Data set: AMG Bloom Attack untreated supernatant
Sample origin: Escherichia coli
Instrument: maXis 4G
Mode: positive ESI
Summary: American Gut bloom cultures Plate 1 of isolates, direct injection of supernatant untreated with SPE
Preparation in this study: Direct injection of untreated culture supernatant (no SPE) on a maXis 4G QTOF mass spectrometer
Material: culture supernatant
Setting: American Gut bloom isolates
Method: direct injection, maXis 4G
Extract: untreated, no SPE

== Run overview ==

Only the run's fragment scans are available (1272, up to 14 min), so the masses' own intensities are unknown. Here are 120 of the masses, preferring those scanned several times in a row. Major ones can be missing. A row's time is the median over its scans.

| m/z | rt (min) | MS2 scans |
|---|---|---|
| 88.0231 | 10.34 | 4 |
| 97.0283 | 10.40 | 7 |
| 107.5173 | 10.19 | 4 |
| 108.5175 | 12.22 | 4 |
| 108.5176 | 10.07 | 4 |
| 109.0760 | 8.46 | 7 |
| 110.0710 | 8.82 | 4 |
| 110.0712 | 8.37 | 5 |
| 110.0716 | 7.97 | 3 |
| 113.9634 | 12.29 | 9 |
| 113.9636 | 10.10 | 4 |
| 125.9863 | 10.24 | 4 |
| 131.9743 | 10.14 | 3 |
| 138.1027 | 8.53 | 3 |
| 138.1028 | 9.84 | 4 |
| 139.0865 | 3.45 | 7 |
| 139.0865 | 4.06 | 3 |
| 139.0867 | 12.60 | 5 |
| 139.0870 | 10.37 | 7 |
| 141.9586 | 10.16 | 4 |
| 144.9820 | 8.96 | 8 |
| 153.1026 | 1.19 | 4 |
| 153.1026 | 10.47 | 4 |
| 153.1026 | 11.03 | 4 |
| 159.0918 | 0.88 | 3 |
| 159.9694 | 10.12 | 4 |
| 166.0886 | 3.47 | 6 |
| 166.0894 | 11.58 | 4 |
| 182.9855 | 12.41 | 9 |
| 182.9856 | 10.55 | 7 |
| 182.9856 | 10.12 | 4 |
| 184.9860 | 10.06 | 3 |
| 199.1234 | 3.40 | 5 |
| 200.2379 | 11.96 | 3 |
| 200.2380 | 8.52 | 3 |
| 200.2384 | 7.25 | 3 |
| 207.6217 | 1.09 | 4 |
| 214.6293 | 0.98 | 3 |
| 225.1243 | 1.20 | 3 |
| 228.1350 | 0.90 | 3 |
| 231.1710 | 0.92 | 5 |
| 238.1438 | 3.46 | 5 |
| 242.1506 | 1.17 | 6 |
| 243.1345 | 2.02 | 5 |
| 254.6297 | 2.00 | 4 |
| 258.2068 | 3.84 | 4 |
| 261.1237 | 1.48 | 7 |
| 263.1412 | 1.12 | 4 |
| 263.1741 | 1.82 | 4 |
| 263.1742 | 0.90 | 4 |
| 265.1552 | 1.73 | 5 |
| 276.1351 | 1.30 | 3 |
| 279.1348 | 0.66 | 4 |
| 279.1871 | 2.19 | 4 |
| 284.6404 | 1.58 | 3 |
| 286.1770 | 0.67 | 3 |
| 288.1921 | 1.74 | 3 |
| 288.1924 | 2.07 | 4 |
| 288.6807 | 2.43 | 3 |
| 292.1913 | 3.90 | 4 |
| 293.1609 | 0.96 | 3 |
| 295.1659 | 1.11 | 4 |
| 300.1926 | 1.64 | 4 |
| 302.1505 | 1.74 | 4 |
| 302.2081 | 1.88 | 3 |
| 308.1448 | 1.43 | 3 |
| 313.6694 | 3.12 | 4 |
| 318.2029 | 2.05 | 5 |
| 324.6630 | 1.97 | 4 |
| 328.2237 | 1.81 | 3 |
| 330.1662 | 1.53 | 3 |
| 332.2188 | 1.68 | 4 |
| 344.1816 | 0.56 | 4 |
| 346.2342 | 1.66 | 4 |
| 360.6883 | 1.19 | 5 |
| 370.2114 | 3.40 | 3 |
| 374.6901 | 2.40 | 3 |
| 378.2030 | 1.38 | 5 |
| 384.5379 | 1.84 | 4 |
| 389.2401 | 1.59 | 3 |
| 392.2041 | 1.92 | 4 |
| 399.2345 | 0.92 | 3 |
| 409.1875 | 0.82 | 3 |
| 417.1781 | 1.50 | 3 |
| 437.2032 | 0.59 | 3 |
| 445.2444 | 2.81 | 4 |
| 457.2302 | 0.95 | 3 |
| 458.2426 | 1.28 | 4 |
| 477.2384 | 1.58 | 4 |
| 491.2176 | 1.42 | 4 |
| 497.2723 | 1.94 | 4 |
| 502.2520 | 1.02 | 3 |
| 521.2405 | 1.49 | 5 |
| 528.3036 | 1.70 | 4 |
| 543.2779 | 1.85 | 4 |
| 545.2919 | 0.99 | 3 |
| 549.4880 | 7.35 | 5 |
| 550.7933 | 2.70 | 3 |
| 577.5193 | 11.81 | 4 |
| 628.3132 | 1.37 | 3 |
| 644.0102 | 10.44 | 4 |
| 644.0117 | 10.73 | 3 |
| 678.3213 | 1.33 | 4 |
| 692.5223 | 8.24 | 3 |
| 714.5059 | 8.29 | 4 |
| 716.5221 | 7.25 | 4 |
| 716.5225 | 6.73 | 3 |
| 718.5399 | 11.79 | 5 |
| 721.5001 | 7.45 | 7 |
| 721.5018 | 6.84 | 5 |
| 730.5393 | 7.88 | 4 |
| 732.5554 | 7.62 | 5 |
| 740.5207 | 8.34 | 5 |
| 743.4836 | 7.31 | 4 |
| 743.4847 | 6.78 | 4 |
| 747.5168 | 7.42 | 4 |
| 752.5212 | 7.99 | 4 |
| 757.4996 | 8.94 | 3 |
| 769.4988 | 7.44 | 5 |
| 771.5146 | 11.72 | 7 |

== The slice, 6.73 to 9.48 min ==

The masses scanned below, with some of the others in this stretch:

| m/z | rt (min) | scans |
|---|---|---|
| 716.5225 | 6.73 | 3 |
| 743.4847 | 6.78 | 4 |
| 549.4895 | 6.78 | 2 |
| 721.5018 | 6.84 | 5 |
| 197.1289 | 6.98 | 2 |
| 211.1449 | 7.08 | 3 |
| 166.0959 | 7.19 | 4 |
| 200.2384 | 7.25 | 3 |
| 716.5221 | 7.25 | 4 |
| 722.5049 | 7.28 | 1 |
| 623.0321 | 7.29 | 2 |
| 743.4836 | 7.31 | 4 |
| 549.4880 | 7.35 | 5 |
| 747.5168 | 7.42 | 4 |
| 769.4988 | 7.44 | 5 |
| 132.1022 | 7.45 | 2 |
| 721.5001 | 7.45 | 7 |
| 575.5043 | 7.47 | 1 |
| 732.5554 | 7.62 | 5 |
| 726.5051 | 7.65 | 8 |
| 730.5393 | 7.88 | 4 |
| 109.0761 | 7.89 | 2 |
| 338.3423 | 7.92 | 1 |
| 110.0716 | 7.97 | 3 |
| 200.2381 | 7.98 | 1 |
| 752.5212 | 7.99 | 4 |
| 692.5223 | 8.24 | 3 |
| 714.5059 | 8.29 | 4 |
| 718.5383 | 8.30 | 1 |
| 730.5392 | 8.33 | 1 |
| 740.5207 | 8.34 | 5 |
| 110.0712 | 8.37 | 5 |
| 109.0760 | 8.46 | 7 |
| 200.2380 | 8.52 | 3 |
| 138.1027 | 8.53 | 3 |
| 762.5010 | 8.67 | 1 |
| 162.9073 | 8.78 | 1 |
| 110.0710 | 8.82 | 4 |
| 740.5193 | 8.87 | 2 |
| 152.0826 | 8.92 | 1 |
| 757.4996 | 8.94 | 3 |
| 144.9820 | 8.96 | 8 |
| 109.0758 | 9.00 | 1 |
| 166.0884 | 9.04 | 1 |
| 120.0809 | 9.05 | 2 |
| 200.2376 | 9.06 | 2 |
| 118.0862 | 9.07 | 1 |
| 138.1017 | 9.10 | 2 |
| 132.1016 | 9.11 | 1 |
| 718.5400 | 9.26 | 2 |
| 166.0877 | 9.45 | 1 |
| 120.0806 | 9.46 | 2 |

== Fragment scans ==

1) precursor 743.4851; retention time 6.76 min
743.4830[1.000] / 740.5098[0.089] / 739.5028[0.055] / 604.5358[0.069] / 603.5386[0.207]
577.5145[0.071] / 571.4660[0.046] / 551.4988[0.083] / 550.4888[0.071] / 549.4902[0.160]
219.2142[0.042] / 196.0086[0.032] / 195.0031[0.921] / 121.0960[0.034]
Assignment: Ion formula probably C38H73NaO10P+.
Fragment ions:
  743.4830 = C38H73NaO10P+ (precursor)
  577.5145 = C35H70NaO4+
  551.4988 = C33H68NaO4+
  195.0031 = C3H9NaO6P+

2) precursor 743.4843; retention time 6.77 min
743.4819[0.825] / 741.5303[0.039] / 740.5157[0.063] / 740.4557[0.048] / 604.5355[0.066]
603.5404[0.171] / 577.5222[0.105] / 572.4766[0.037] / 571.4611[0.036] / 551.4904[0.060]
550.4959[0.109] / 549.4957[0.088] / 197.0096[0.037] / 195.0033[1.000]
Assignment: Ion formula probably C38H73NaO10P+.
Fragment ions:
  743.4819 = C38H73NaO10P+ (precursor)
  195.0033 = C3H9NaO6P+

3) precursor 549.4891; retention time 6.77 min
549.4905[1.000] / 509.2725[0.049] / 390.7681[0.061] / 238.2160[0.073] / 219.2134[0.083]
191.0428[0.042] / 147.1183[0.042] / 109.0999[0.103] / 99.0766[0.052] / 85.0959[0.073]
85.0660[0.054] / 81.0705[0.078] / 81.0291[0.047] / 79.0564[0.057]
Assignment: Ion formula probably C35H65O4+. This scan alone may not settle the call.

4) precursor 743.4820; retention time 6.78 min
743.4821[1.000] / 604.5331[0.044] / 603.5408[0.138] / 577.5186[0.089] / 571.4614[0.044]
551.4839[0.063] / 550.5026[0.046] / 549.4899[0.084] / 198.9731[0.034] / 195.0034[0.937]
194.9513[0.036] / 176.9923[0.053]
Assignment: Likely formula C38H73O10P ([M+Na]+, ion C38H73NaO10P+). Confidence 0.75.
Fragment ions:
  743.4821 = C38H73NaO10P+ (precursor)
  195.0034 = C3H9NaO6P+
  176.9923 = C3H7NaO5P+

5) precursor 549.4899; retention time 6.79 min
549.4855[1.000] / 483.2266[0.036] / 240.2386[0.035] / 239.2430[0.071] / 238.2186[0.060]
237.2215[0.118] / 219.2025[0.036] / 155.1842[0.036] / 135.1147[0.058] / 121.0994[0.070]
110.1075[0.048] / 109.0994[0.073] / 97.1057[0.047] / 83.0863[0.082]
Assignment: Ion formula probably C35H65O4+.

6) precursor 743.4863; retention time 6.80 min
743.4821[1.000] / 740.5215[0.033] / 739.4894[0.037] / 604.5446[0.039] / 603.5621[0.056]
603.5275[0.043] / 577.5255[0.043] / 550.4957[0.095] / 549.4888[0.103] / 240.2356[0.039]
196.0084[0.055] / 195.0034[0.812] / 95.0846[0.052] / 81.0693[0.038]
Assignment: Likely formula C38H73O10P ([M+Na]+, ion C38H73NaO10P+). Confidence 0.76.
Fragment ions:
  743.4821 = C38H73NaO10P+ (precursor)
  549.4888 = C35H65O4+
  195.0034 = C3H9NaO6P+
  95.0846 = C7H11+
  81.0693 = C6H9+

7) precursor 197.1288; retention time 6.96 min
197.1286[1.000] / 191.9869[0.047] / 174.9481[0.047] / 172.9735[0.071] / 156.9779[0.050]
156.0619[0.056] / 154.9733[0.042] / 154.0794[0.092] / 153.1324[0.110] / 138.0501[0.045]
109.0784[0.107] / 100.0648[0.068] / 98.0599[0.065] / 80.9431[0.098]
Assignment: Ion formula probably C10H17N2O2+. This scan alone may not settle the call.

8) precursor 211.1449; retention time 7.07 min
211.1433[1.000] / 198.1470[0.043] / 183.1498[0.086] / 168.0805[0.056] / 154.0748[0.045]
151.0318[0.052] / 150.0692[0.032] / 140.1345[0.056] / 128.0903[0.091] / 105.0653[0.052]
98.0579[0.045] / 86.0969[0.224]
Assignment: Likely formula C11H18N2O2 ([M+H]+, ion C11H19N2O2+).

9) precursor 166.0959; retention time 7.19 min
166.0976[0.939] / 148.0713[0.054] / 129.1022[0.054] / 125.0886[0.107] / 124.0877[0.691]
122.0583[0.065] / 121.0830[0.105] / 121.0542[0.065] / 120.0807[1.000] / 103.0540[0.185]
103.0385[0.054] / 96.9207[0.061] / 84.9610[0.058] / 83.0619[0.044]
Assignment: Small ions: 129.1022 C6H13N2O+, 120.0807 C8H10N+.

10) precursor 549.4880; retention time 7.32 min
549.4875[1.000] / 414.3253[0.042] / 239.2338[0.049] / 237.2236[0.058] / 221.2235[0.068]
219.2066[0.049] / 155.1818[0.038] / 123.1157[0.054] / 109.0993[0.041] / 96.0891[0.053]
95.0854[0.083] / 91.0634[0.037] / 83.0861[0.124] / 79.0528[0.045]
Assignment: Ion formula probably C35H65O4+. This scan alone may not settle the call.

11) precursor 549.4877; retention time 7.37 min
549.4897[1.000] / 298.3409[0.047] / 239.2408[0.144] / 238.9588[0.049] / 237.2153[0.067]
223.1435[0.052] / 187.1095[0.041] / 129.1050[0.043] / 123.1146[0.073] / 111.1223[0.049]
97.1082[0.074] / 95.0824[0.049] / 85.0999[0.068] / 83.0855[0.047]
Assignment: Ion formula probably C35H65O4+. This scan alone may not settle the call.

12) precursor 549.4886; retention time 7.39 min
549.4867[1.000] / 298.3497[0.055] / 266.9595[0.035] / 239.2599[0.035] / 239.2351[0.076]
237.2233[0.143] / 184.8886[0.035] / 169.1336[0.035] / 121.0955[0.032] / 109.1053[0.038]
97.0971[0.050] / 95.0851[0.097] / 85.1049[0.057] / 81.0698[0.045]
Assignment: Ion formula probably C35H65O4+. This scan alone may not settle the call.

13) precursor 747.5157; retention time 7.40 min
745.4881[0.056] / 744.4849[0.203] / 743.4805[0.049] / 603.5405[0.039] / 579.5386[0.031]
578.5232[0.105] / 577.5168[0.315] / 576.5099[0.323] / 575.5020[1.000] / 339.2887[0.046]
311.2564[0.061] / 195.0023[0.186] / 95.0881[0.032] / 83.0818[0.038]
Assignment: Likely formula C40H75O10P ([M+H]+, ion C40H76O10P+). This scan alone may not settle the call. Confidence 0.85.
Fragment ions:
  577.5168 = C37H69O4+
  576.5099 = C37H68O4+•
  575.5020 = C37H67O4+
  339.2887 = C21H39O3+

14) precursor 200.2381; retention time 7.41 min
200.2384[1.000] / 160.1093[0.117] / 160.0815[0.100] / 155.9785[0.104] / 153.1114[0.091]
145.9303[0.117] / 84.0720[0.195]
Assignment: Ion formula probably C13H30N+.

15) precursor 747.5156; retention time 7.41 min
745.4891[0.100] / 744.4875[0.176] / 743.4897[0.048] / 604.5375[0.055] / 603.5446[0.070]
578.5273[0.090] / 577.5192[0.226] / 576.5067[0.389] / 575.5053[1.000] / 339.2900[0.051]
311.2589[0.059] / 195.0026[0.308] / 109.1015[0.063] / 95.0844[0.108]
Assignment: Ion formula probably C40H76O10P+. Confidence 0.61.
Fragment ions:
  577.5192 = C37H69O4+
  575.5053 = C37H67O4+
  339.2900 = C21H39O3+
  311.2589 = C19H35O3+
  109.1015 = C8H13+

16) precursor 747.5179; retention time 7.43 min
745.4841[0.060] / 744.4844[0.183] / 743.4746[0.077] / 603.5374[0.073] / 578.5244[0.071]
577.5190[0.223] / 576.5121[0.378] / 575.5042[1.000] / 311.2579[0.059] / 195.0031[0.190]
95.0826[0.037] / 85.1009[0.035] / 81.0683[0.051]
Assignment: Ion formula probably C40H76O10P+. Confidence 0.61.
Fragment ions:
  577.5190 = C37H69O4+
  576.5121 = C37H68O4+•
  575.5042 = C37H67O4+
  311.2579 = C19H35O3+

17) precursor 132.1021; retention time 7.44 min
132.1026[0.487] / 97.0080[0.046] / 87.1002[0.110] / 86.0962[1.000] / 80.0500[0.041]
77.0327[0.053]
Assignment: [M+H]+ of C6H13NO2; a weak lead is Leucine, CC(C)CC(N)C(=O)O or something close to it. Confidence 0.63.
Fragment ions:
  132.1026 = C6H14NO2+ (precursor)
  86.0962 = C5H12N+ loss of CH2O2
  80.0500 = C5H6N+

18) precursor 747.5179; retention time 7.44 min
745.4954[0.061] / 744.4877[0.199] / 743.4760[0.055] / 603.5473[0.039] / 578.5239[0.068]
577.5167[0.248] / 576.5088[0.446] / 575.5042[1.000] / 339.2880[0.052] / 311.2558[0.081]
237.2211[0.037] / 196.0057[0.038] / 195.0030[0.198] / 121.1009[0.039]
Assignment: Ion formula probably C40H76O10P+. Confidence 0.61.
Fragment ions:
  577.5167 = C37H69O4+
  575.5042 = C37H67O4+
  339.2880 = C21H39O3+

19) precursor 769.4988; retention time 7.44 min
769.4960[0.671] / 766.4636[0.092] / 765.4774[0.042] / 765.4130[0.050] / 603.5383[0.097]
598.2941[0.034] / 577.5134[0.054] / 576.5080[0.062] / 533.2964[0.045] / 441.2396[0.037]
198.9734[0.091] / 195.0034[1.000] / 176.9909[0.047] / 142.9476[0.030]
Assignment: Appears at about the same time as scan 13, and together they fit one molecule, C40H75O10P, as [M+H]+ there and [M+Na]+ here. That would make the ion C40H75NaO10P+.
Fragment ions:
  769.4960 = C40H75NaO10P+ (precursor)
  195.0034 = C3H9NaO6P+

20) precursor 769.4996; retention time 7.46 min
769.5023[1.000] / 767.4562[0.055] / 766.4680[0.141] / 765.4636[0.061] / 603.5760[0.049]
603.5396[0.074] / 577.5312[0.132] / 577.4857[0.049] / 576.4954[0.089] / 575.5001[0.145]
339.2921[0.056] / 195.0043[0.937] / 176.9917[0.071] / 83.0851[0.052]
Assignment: Appears at about the same time as scan 13, and the two masses fit one molecule, C40H75O10P, as [M+H]+ there and [M+Na]+ here. The ion is then C40H75NaO10P+.
Fragment ions:
  769.5023 = C40H75NaO10P+ (precursor)
  575.5001 = C35H68NaO4+
  176.9917 = C3H7NaO5P+
  83.0851 = C6H11+

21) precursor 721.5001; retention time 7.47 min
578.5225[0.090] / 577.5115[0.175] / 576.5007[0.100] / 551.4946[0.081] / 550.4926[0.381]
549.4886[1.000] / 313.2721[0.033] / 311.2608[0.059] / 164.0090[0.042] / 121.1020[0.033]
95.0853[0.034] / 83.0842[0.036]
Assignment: Ion formula probably C38H74O10P+.
Fragment ions:
  549.4886 = C35H65O4+

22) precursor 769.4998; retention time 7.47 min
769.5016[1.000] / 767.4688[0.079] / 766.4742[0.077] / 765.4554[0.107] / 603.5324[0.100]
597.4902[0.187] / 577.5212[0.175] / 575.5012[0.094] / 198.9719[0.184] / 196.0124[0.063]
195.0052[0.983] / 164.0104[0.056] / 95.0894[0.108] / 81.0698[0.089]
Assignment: Comes out with scan 13, and the two masses fit one molecule, C40H75O10P, as [M+H]+ there and [M+Na]+ here. The ion is then C40H75NaO10P+.
Fragment ions:
  769.5016 = C40H75NaO10P+ (precursor)
  577.5212 = C37H69O4+
  81.0698 = C6H9+

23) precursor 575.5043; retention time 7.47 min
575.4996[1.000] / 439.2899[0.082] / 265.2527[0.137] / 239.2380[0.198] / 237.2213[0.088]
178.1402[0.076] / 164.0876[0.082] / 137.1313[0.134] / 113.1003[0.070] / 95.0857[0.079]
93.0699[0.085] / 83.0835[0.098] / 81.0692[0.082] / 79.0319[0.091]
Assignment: Small ions: 95.0857 C7H11+, 93.0699 C7H9+, 81.0692 C6H9+.

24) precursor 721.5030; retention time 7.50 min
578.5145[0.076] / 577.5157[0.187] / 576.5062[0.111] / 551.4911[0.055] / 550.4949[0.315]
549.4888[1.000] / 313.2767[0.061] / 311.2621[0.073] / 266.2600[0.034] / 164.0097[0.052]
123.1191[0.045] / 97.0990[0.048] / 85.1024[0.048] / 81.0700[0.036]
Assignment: Ion formula probably C38H74O10P+.
Fragment ions:
  549.4888 = C35H65O4+

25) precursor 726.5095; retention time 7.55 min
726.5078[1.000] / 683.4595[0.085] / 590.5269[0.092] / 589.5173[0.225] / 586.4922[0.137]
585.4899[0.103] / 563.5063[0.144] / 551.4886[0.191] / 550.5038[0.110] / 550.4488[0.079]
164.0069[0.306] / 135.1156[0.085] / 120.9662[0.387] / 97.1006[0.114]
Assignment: Ion formula probably C40H73NO8P+.

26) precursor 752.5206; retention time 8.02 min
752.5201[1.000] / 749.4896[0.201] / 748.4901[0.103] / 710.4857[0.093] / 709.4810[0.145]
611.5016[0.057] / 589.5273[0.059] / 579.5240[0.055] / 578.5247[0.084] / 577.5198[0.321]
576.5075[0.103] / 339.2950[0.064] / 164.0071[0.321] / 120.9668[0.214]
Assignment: Ion formula probably C40H76NNaO8P+.
Fragment ions:
  752.5201 = C40H76NNaO8P+ (precursor)
  577.5198 = C37H69O4+
  164.0071 = C6H5NaO4+•

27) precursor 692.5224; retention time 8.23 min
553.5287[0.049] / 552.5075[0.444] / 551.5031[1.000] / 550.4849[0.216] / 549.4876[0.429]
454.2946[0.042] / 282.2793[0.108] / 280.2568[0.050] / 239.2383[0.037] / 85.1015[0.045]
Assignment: phosphatidylethanolamine; PE 32:0; C37H74NO8P; [M+H]+.
Fragment ions:
  551.5031 = C35H67O4+
  550.4849 = C34H64NO4+
  549.4876 = C35H65O4+
  282.2793 = C18H36NO+
  85.1015 = C6H13+

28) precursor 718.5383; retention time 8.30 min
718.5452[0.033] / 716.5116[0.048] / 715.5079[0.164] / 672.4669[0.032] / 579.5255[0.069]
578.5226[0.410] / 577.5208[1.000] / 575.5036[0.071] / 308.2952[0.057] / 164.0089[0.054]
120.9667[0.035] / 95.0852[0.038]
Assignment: Level 3: PE 34:1 | C39H76NO8P | [M+H]+. Only the total of carbons and double bonds is known.
Fragment ions:
  718.5452 = C39H77NO8P+ (precursor)
  577.5208 = C37H69O4+
  575.5036 = C37H67O4+
  308.2952 = C20H38NO+

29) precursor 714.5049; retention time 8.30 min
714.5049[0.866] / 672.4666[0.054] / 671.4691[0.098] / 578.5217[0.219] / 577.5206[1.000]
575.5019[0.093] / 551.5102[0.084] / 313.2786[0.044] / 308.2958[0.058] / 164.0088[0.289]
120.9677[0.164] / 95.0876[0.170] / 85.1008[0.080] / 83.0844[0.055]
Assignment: Appears at about the same time as scan 27, and the two masses fit one molecule, C37H74NO8P, as [M+H]+ there and [M+Na]+ here. Likely the lipid PE 32:0 (C37H74NO8P, [M+Na]+). Confidence 0.82.
Fragment ions:
  714.5049 = C37H74NNaO8P+ (precursor)
  575.5019 = C35H68NaO4+
  308.2958 = C20H38NO+
  164.0088 = C2H8NNaO4P+
  120.9677 = C2H2O4P+
  85.1008 = C6H13+

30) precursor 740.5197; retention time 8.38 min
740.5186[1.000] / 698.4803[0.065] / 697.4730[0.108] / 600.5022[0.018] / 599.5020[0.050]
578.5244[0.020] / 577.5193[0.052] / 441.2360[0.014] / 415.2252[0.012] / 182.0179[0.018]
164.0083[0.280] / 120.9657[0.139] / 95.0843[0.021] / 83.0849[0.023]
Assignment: Appears at about the same time as scan 28, and together they fit one molecule, C39H76NO8P, as [M+H]+ there and [M+Na]+ here. Tentatively the lipid PE 34:1 (C39H76NO8P, [M+Na]+). This scan alone may not settle the call. Confidence 0.58.
Fragment ions:
  740.5186 = C39H76NNaO8P+ (precursor)
  599.5020 = C37H68NaO4+
  577.5193 = C37H69O4+
  441.2360 = C21H39NaO6P+
  415.2252 = C21H36O6P+
  182.0179 = C2H10NNaO5P+
  164.0083 = C2H8NNaO4P+
  83.0849 = C6H11+

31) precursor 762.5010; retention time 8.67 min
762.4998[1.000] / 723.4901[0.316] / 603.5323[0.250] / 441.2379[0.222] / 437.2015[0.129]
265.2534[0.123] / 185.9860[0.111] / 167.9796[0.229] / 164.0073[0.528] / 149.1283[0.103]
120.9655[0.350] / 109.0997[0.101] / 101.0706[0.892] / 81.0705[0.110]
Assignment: Small ions: 149.1283 C6H17N2O2+, 101.0706 C4H9N2O+, 81.0705 C6H9+.

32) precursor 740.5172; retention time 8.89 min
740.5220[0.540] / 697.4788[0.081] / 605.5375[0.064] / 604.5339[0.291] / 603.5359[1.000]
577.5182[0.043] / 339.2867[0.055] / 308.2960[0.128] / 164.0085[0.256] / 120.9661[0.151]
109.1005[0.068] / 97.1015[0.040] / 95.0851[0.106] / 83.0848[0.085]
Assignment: Small ions: 109.1005 C8H13+, 95.0851 C7H11+, 83.0848 C6H11+.

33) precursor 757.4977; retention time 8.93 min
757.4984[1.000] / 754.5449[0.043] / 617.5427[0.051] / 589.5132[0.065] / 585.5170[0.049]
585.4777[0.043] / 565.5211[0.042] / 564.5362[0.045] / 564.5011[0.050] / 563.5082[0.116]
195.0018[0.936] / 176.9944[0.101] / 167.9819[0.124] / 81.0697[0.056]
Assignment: Ion formula probably C39H75NaO10P+.

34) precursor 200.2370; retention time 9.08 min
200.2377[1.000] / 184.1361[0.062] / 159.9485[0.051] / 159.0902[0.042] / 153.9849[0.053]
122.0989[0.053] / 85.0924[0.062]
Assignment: Ion formula C13H30N+; adduct and structure open. This scan alone may not settle the call.

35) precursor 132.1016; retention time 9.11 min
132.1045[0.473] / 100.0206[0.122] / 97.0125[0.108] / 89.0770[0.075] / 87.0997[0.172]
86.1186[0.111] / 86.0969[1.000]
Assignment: Likely formula C6H13NO2 ([M+H]+, ion C6H14NO2+). This scan alone may not settle the call. Confidence 0.87.
Candidates for C6H13NO2 [M+H]+, with the chance of each:
  Leucine, CC(C)CC(N)C(=O)O (0.43)
  Isoleucine, CCC(C)C(N)C(=O)O (0.06)
  something else (0.51)
Fragment ions:
  86.0969 = C5H12N+ loss of CH2O2

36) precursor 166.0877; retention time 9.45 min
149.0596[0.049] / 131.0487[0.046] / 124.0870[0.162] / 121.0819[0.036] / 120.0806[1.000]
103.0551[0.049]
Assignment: Small ions: 120.0806 C8H10N+.

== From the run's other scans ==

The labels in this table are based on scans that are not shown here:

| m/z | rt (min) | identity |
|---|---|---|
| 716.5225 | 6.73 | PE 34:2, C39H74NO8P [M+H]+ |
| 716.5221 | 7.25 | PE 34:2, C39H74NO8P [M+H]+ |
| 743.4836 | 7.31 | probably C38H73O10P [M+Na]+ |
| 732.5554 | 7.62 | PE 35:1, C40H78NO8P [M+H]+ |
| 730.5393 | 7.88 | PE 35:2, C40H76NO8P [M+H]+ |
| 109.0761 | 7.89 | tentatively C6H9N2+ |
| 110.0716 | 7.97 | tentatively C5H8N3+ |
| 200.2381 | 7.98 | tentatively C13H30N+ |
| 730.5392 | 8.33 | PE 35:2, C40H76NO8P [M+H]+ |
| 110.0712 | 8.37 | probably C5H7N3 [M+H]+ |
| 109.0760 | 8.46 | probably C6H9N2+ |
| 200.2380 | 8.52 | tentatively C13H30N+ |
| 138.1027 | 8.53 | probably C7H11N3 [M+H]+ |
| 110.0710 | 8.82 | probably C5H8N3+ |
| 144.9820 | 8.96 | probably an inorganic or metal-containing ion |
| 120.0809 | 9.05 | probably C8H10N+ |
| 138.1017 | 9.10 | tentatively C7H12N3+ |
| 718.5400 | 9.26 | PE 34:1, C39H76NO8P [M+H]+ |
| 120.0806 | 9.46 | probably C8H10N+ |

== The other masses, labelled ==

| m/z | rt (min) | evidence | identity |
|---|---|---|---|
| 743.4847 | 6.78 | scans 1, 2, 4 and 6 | probably C38H73O10P [M+Na]+ |
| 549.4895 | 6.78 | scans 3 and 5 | tentatively C35H65O4+ |
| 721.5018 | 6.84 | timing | probably [M+H]+ of the molecule that gives 743.4847 (C38H73O10P) |
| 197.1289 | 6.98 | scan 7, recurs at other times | tentatively C10H17N2O2+ (perhaps background, or a peak's tail) |
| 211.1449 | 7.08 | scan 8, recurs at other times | probably C11H18N2O2 [M+H]+ (perhaps background, or a peak's tail) |
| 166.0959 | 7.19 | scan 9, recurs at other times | unknown (perhaps background, or a peak's tail) |
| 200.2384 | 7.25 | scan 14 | tentatively C13H30N+ |
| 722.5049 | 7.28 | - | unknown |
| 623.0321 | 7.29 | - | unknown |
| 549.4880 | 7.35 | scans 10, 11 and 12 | tentatively C35H65O4+ |
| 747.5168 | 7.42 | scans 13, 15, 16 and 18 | probably C40H75O10P [M+H]+ |
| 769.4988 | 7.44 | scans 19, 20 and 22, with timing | probably [M+Na]+ of the molecule that gives 747.5168 (C40H75O10P) |
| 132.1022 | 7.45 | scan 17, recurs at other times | tentatively Leucine or an isomer, C6H13NO2 [M+H]+ (perhaps background, or a peak's tail) |
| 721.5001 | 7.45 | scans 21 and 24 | tentatively C38H74O10P+ |
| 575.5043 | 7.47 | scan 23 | unknown |
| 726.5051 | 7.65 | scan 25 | tentatively C40H73NO8P+ |
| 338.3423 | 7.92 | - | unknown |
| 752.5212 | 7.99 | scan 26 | tentatively C40H76NNaO8P+ |
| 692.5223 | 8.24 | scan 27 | PE 32:0, C37H74NO8P [M+H]+ |
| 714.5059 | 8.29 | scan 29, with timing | probably [M+Na]+ of the molecule that gives 692.5223 (PE 32:0) |
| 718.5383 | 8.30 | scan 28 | PE 34:1, C39H76NO8P [M+H]+ |
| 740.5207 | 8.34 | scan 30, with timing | probably [M+Na]+ of the molecule that gives 718.5383 (PE 34:1) |
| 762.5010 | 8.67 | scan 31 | unknown |
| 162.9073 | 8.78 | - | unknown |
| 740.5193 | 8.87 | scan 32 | unknown |
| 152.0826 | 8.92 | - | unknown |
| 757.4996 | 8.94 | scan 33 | tentatively C39H75NaO10P+ |
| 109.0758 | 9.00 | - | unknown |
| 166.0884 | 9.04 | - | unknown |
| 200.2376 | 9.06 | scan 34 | probably C13H30N+ |
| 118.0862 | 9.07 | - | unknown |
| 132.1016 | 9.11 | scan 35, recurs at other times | probably C6H13NO2 [M+H]+ (perhaps background, or a peak's tail) |
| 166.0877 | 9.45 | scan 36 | unknown |

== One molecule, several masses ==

- At 6.78 min, 2 masses probably come from one molecule, C38H73O10P: 743.4847 [M+Na]+ and 721.5018 [M+H]+.
- At 7.42 min, 2 masses probably come from one molecule, C40H75O10P: 747.5168 [M+H]+ and 769.4988 [M+Na]+.
- At 8.24 min, 2 masses probably come from one molecule, PE 32:0 (C37H74NO8P): 692.5223 [M+H]+ and 714.5059 [M+Na]+.
- At 8.30 min, 2 masses probably come from one molecule, PE 34:1 (C39H76NO8P): 718.5383 [M+H]+ and 740.5207 [M+Na]+.